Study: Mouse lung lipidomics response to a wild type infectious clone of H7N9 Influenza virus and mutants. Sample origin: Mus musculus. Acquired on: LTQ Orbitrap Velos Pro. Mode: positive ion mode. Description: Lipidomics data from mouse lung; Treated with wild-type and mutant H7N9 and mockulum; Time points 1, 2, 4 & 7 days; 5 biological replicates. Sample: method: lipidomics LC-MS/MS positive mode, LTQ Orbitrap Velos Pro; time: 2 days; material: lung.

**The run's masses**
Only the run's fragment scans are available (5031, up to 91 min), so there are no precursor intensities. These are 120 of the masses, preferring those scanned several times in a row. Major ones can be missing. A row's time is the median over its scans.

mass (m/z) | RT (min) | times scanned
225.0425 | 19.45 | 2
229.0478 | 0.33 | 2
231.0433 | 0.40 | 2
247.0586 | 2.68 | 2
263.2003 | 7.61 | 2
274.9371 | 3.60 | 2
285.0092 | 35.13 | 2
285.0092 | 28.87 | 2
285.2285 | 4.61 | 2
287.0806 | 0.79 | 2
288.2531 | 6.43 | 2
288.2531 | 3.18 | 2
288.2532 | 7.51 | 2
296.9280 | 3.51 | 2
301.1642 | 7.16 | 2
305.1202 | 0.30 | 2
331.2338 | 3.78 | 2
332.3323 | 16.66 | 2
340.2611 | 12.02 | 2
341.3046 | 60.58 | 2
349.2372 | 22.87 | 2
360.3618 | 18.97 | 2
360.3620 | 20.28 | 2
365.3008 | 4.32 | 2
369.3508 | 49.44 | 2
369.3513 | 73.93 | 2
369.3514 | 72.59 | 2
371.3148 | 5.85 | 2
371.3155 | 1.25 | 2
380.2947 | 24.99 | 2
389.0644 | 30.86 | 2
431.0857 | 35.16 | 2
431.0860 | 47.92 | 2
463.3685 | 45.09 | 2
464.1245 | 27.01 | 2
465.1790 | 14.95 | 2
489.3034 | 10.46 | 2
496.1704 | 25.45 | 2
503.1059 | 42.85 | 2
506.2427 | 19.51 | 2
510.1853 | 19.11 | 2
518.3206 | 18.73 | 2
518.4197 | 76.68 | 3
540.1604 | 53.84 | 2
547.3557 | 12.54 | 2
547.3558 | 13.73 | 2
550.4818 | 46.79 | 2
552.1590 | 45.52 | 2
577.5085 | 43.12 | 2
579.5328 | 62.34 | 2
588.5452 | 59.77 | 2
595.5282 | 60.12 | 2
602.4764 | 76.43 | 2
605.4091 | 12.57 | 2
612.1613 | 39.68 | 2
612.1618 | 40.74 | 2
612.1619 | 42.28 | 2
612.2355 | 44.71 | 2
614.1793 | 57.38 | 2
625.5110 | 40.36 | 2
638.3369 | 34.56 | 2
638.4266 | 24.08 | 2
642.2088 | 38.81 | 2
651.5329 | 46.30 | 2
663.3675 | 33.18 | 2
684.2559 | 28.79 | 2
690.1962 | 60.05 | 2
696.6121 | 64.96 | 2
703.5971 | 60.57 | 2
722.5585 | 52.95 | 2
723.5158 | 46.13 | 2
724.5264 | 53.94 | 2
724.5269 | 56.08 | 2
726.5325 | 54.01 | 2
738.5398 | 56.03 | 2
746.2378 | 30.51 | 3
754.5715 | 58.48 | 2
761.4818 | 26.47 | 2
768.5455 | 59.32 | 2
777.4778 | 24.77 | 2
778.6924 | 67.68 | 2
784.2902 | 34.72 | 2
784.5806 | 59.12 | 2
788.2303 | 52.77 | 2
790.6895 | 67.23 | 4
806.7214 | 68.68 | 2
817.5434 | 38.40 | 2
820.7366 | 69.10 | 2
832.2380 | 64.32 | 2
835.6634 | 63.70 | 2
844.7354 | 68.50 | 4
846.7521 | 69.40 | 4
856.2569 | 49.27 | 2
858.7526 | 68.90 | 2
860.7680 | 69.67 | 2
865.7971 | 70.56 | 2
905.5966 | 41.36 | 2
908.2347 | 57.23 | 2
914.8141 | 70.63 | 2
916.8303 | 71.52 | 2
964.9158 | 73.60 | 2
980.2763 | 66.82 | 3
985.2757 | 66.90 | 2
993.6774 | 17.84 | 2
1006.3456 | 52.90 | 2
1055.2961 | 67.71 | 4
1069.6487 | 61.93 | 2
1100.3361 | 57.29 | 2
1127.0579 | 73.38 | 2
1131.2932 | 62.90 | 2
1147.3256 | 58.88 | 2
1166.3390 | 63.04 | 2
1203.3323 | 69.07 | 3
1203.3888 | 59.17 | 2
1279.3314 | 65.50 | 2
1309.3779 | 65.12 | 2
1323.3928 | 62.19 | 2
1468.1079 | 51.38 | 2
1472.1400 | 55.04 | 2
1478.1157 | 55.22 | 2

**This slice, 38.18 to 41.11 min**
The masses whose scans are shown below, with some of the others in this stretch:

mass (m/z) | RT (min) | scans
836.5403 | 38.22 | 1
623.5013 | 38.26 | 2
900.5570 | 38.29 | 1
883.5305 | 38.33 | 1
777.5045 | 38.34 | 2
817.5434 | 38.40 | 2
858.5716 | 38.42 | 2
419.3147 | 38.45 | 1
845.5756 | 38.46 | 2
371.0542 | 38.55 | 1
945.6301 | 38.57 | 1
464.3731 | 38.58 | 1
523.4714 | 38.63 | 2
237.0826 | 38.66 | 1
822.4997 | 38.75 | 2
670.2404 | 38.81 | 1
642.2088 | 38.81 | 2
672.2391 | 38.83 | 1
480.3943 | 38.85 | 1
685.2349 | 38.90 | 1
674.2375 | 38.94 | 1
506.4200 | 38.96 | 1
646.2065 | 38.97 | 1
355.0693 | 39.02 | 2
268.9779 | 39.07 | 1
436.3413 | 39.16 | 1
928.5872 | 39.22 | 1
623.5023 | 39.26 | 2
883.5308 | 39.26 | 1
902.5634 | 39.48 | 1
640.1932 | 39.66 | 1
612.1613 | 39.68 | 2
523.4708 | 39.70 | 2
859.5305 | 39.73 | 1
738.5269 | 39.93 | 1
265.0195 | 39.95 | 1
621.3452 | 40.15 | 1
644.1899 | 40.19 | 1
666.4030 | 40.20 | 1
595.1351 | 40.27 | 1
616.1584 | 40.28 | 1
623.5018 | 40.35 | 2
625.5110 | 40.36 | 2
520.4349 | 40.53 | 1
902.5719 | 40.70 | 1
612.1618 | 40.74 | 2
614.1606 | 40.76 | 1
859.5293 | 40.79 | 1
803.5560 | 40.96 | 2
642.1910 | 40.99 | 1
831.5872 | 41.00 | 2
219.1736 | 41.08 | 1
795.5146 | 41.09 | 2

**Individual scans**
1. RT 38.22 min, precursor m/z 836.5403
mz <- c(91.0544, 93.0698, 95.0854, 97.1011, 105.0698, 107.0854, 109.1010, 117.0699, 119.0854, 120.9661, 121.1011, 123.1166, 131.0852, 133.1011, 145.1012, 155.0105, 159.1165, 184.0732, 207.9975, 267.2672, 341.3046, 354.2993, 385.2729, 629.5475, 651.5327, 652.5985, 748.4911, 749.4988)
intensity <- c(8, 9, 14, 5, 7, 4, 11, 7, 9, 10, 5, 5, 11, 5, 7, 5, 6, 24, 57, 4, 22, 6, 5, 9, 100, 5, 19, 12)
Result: The ion is C46H79NO10P+. Likely class: Glycerophospholipids.
Fragment ions:
- 91.0544 C7H7+
- 93.0698 C7H9+
- 95.0854 C7H11+
- 97.1011 C7H13+
- 105.0698 C8H9+
- 107.0854 C8H11+
- 109.1010 C8H13+
- 117.0699 C9H9+
- 119.0854 C9H11+
- 121.1011 C9H13+
- 123.1166 C9H15+
- 131.0852 C10H11+
- 133.1011 C10H13+
- 145.1012 C11H13+
- 155.0105 C3H8O5P+
- 159.1165 C12H15+
- 184.0732 C5H15NO4P+
- 267.2672 C18H35O+
- 341.3046 C21H41O3+
- 354.2993 C21H40NO3+
- 629.5475 C41H73O4+
- 748.4911 C42H71NO8P+

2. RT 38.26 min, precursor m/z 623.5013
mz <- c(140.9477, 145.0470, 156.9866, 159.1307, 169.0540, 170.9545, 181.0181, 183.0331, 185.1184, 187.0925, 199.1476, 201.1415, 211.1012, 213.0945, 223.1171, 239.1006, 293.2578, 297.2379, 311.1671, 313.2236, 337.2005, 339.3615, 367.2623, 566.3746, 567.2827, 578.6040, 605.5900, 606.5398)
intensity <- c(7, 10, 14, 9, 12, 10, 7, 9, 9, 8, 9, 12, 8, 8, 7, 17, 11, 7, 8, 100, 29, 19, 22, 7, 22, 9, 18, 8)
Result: The ion is C41H67O4+. This scan alone may not settle the call. Some main peaks are unassigned, so the spectrum may be mixed.

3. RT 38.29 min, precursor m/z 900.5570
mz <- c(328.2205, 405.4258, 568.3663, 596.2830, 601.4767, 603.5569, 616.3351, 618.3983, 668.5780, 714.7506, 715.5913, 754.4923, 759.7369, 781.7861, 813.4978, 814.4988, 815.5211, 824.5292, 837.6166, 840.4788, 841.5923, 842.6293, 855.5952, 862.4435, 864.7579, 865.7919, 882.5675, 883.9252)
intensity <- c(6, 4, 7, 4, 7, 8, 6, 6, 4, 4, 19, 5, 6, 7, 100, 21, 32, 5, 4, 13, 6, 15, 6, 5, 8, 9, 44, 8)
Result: Tentative composition C47H83NO13P+. This ion alone may not settle the call.

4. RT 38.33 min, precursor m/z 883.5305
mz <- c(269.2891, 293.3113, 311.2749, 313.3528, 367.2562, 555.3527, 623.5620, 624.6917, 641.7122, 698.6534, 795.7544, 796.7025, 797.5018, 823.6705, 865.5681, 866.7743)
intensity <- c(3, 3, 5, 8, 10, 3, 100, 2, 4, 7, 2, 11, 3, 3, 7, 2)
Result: Likely the lipid PI 38:6 (C47H79O13P, [M+H]+). This scan alone may not settle the call.
Fragment ions:
- 623.5620 C39H75O5+

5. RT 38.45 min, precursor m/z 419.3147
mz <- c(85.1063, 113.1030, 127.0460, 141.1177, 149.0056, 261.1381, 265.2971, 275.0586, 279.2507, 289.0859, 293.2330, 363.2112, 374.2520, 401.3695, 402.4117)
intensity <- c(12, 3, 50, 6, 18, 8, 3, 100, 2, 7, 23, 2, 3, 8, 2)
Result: Tentative composition C26H43O4+. This scan alone may not settle the call. Some main peaks are unassigned, so the spectrum may be mixed.

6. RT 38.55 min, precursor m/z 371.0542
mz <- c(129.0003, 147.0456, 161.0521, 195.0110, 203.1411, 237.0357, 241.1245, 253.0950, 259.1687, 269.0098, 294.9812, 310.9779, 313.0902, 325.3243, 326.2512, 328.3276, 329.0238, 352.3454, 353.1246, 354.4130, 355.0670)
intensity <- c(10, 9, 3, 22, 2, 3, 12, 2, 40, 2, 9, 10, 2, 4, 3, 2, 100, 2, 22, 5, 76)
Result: Reads as metal adduct ion. This scan alone may not settle the call.

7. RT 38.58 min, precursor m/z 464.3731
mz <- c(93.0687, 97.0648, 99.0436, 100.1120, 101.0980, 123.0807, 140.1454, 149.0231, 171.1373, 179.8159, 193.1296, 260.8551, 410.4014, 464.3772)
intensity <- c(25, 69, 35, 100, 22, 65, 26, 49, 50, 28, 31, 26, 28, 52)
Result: Tentative composition C28H50NO4+.
Fragment ions:
- 97.0648 C6H9O+
- 99.0436 C5H7O2+
- 100.1120 C6H14N+
- 123.0807 C8H11O+
- 149.0231 C8H5O3+
- 171.1373 C10H19O2+
- 464.3772 precursor

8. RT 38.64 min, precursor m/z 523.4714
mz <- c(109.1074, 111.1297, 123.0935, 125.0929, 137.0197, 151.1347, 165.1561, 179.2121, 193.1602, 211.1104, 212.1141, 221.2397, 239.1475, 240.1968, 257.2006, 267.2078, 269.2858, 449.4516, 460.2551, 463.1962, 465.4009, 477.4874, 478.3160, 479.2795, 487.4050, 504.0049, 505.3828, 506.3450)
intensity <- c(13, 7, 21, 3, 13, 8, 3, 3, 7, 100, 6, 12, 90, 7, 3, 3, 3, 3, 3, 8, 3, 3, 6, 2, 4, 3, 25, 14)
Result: The ion is C33H63O4+. This scan alone may not settle the call.

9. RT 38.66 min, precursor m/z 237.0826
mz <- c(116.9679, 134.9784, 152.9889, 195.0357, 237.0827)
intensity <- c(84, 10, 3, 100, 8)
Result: Reads as inorganic or metal-containing ion.

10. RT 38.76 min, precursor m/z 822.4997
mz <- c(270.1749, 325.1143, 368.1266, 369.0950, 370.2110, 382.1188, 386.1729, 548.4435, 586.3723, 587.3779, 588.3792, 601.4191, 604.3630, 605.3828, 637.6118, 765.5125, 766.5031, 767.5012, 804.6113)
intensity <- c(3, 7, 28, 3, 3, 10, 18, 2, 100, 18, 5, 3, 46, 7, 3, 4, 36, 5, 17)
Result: C48H69N3NaO7+; most likely C48H69N3O7 as [M+Na]+. No structure assigned. This scan alone may not settle the call.
Fragment ions:
- 325.1143 C16H18N2NaO4+
- 386.1729 C23H25NNaO3+
- 766.5031 C47H69NNaO6+
- 767.5012 C48H67N2O6+
Chance of each structure for C48H69N3O7 [M+Na]+:
- CC(C)(C)c1cc(Cn2c(=O)n(Cc3cc(C(C)(C)C)c(O)c(C(C)(C)C)c3)c(=O)n(Cc3cc(C(C)(C)C)c(O)c(C(C)(C)CO)c3)c2=O)cc(C(C)(C)C)c1O (in silico) (0.05)
- CC(C)(C)c1cc(Cn2c(=O)n(Cc3cc(C(C)(C)C)c(O)c(C(C)(C)C)c3)c(=O)n(C(O)c3cc(C(C)(C)C)c(O)c(C(C)(C)C)c3)c2=O)cc(C(C)(C)C)c1O (in silico) (0.03)
- CC(C)(C)c1cc(Cn2c(=O)n(Cc3cc(C(C)(C)C)c(O)c(C(C)(C)C)c3)c(=O)n(Cc3cc(C(C)(C)C)c(O)c(C(C)(C)C)c3O)c2=O)cc(C(C)(C)C)c1O (in silico) (0.03)
- none of these (0.89)

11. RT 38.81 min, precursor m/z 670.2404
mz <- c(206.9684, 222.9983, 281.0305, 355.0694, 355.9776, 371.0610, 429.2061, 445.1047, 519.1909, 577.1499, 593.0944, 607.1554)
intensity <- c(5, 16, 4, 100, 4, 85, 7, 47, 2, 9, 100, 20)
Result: Reads as siloxane background ion. This scan alone may not settle the call.

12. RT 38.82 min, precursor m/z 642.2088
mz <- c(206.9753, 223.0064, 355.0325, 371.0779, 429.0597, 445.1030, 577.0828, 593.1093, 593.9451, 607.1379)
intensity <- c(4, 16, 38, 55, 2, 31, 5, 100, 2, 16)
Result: Reads as siloxane background ion. This scan alone may not settle the call.

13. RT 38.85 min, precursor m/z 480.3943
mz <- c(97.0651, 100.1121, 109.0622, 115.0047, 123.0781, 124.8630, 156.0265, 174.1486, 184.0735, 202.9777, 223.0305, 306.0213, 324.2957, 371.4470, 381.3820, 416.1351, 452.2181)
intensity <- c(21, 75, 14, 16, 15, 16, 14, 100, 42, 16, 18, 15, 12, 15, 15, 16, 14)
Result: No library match. No formula scored well. Small ions: 100.1121 C6H14N+, 97.0651 C6H9O+.

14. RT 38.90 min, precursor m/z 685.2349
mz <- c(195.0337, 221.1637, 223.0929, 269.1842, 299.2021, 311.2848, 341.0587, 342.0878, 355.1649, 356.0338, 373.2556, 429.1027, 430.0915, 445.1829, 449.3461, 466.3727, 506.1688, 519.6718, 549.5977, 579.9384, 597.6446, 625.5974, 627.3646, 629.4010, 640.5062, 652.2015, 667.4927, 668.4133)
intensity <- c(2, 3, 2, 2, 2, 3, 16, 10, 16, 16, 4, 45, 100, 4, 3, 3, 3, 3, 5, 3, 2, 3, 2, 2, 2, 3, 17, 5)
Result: Reads as siloxane background ion. This scan alone may not settle the call.

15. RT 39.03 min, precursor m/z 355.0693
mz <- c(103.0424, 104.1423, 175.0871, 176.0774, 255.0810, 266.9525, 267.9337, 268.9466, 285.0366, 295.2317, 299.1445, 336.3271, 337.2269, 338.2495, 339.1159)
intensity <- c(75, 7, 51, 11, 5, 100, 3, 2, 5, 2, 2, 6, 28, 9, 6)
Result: Reads as siloxane background ion. This scan alone may not settle the call.

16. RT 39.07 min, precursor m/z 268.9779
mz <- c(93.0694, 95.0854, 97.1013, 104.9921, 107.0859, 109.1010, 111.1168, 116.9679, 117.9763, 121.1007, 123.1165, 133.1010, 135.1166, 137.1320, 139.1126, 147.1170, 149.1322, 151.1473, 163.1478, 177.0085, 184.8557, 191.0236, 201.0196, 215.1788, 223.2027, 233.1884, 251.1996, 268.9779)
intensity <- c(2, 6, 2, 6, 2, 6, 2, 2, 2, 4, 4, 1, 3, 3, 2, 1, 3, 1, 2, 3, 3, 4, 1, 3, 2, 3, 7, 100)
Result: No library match. No formula scored well.

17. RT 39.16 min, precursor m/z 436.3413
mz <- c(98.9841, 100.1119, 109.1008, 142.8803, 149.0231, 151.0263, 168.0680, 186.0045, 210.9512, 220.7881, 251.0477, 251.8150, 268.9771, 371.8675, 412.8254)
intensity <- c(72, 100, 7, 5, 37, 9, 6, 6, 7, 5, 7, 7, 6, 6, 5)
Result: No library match. No formula scored well. Small ions: 109.1008 C8H13+, 100.1119 C6H14N+.

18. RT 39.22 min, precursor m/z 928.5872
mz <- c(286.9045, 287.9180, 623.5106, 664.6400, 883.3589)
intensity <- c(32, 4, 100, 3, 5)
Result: Tentative composition C49H87NO13P+. This scan alone may not settle the call.
Fragment ions:
- 623.5106 C34H71O9+

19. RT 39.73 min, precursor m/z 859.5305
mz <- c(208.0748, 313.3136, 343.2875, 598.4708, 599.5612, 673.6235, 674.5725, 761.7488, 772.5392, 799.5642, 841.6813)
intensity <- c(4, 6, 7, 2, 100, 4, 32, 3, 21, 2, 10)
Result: C45H80O13P+; most likely C45H79O13P as [M+H]+. No structure assigned. This scan alone may not settle the call.
Fragment ions:
- 599.5612 C37H75O5+

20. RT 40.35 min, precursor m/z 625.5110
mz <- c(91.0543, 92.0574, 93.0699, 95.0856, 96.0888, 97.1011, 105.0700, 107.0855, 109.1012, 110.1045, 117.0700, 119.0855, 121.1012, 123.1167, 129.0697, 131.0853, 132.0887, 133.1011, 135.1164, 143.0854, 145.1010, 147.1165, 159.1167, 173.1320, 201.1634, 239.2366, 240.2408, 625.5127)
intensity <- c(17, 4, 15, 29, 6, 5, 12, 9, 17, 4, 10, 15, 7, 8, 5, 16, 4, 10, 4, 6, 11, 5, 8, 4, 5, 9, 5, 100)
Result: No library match. Candidate ion formulas, none certain: C36H69N2O6+, score 0.08. Small ions: 173.1320 C13H17+, 159.1167 C12H15+, 147.1165 C11H15+, 145.1010 C11H13+, 143.0854 C11H11+, 135.1164 C10H15+, 133.1011 C10H13+, 131.0853 C10H11+, 129.0697 C10H9+, 123.1167 C9H15+, 121.1012 C9H13+, 119.0855 C9H11+, 117.0700 C9H9+, 109.1012 C8H13+, 107.0855 C8H11+, 105.0700 C8H9+, 97.1011 C7H13+, 95.0856 C7H11+, 93.0699 C7H9+, 91.0543 C7H7+. Possible markers: 91.0543 (benzyl or tropylium).

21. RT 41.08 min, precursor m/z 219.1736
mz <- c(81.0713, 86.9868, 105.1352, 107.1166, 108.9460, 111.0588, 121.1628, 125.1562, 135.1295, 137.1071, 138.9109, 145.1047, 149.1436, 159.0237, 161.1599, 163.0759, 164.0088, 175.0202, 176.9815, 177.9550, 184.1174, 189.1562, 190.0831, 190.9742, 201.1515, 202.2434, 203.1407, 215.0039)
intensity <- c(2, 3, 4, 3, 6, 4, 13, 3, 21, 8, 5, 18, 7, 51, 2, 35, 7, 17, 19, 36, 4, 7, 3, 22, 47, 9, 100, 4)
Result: Tentative composition C15H23O+. The call may need more than this one scan. Some main peaks are unassigned, so the spectrum may be mixed.

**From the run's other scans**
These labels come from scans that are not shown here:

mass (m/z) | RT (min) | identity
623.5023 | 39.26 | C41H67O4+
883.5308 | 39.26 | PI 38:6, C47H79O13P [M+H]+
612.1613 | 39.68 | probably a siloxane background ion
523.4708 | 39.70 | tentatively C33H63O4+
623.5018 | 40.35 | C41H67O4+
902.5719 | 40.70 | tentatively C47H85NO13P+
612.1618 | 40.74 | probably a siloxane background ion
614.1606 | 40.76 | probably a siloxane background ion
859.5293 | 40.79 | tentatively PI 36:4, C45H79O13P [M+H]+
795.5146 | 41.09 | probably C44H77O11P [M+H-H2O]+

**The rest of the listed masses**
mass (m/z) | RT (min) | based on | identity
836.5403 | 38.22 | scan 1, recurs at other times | C46H79NO10P+ (perhaps background, or a peak's tail)
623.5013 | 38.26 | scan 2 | probably C41H67O4+ (the spectrum may be mixed)
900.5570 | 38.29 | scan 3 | tentatively C47H83NO13P+
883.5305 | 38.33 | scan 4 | likely PI 38:6, C47H79O13P [M+H]+
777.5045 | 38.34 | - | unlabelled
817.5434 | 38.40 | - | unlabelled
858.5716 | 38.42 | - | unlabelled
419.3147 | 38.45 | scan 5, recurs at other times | tentatively C26H43O4+ (the spectrum may be mixed) (perhaps background, or a peak's tail)
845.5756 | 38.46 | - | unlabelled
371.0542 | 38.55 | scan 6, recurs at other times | probably a metal adduct ion (perhaps background, or a peak's tail)
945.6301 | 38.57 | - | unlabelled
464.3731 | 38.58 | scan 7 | tentatively C28H50NO4+
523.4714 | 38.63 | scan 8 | probably C33H63O4+
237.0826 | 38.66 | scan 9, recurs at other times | probably an inorganic or metal-containing ion (perhaps background, or a peak's tail)
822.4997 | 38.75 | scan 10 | probably C48H69N3O7 [M+Na]+
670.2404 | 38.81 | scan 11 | probably a siloxane background ion
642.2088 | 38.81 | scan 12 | probably a siloxane background ion
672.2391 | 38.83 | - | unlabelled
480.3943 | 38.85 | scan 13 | unlabelled
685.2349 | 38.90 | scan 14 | probably a siloxane background ion
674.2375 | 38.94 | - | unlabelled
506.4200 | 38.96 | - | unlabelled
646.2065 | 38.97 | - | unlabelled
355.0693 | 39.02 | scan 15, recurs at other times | probably a siloxane background ion (perhaps background, or a peak's tail)
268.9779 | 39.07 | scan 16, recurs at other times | unlabelled (perhaps background, or a peak's tail)
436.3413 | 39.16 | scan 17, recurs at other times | unlabelled (perhaps background, or a peak's tail)
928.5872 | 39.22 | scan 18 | tentatively C49H87NO13P+
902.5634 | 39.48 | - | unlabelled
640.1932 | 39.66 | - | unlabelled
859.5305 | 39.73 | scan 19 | probably C45H79O13P [M+H]+
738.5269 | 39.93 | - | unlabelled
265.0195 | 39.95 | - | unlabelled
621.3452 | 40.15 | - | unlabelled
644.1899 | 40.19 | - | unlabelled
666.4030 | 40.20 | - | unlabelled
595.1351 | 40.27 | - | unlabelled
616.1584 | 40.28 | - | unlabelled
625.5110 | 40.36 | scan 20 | unlabelled
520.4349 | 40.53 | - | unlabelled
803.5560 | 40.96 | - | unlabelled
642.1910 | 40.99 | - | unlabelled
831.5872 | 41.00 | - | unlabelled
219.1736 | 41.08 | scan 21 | tentatively C15H23O+ (the spectrum may be mixed)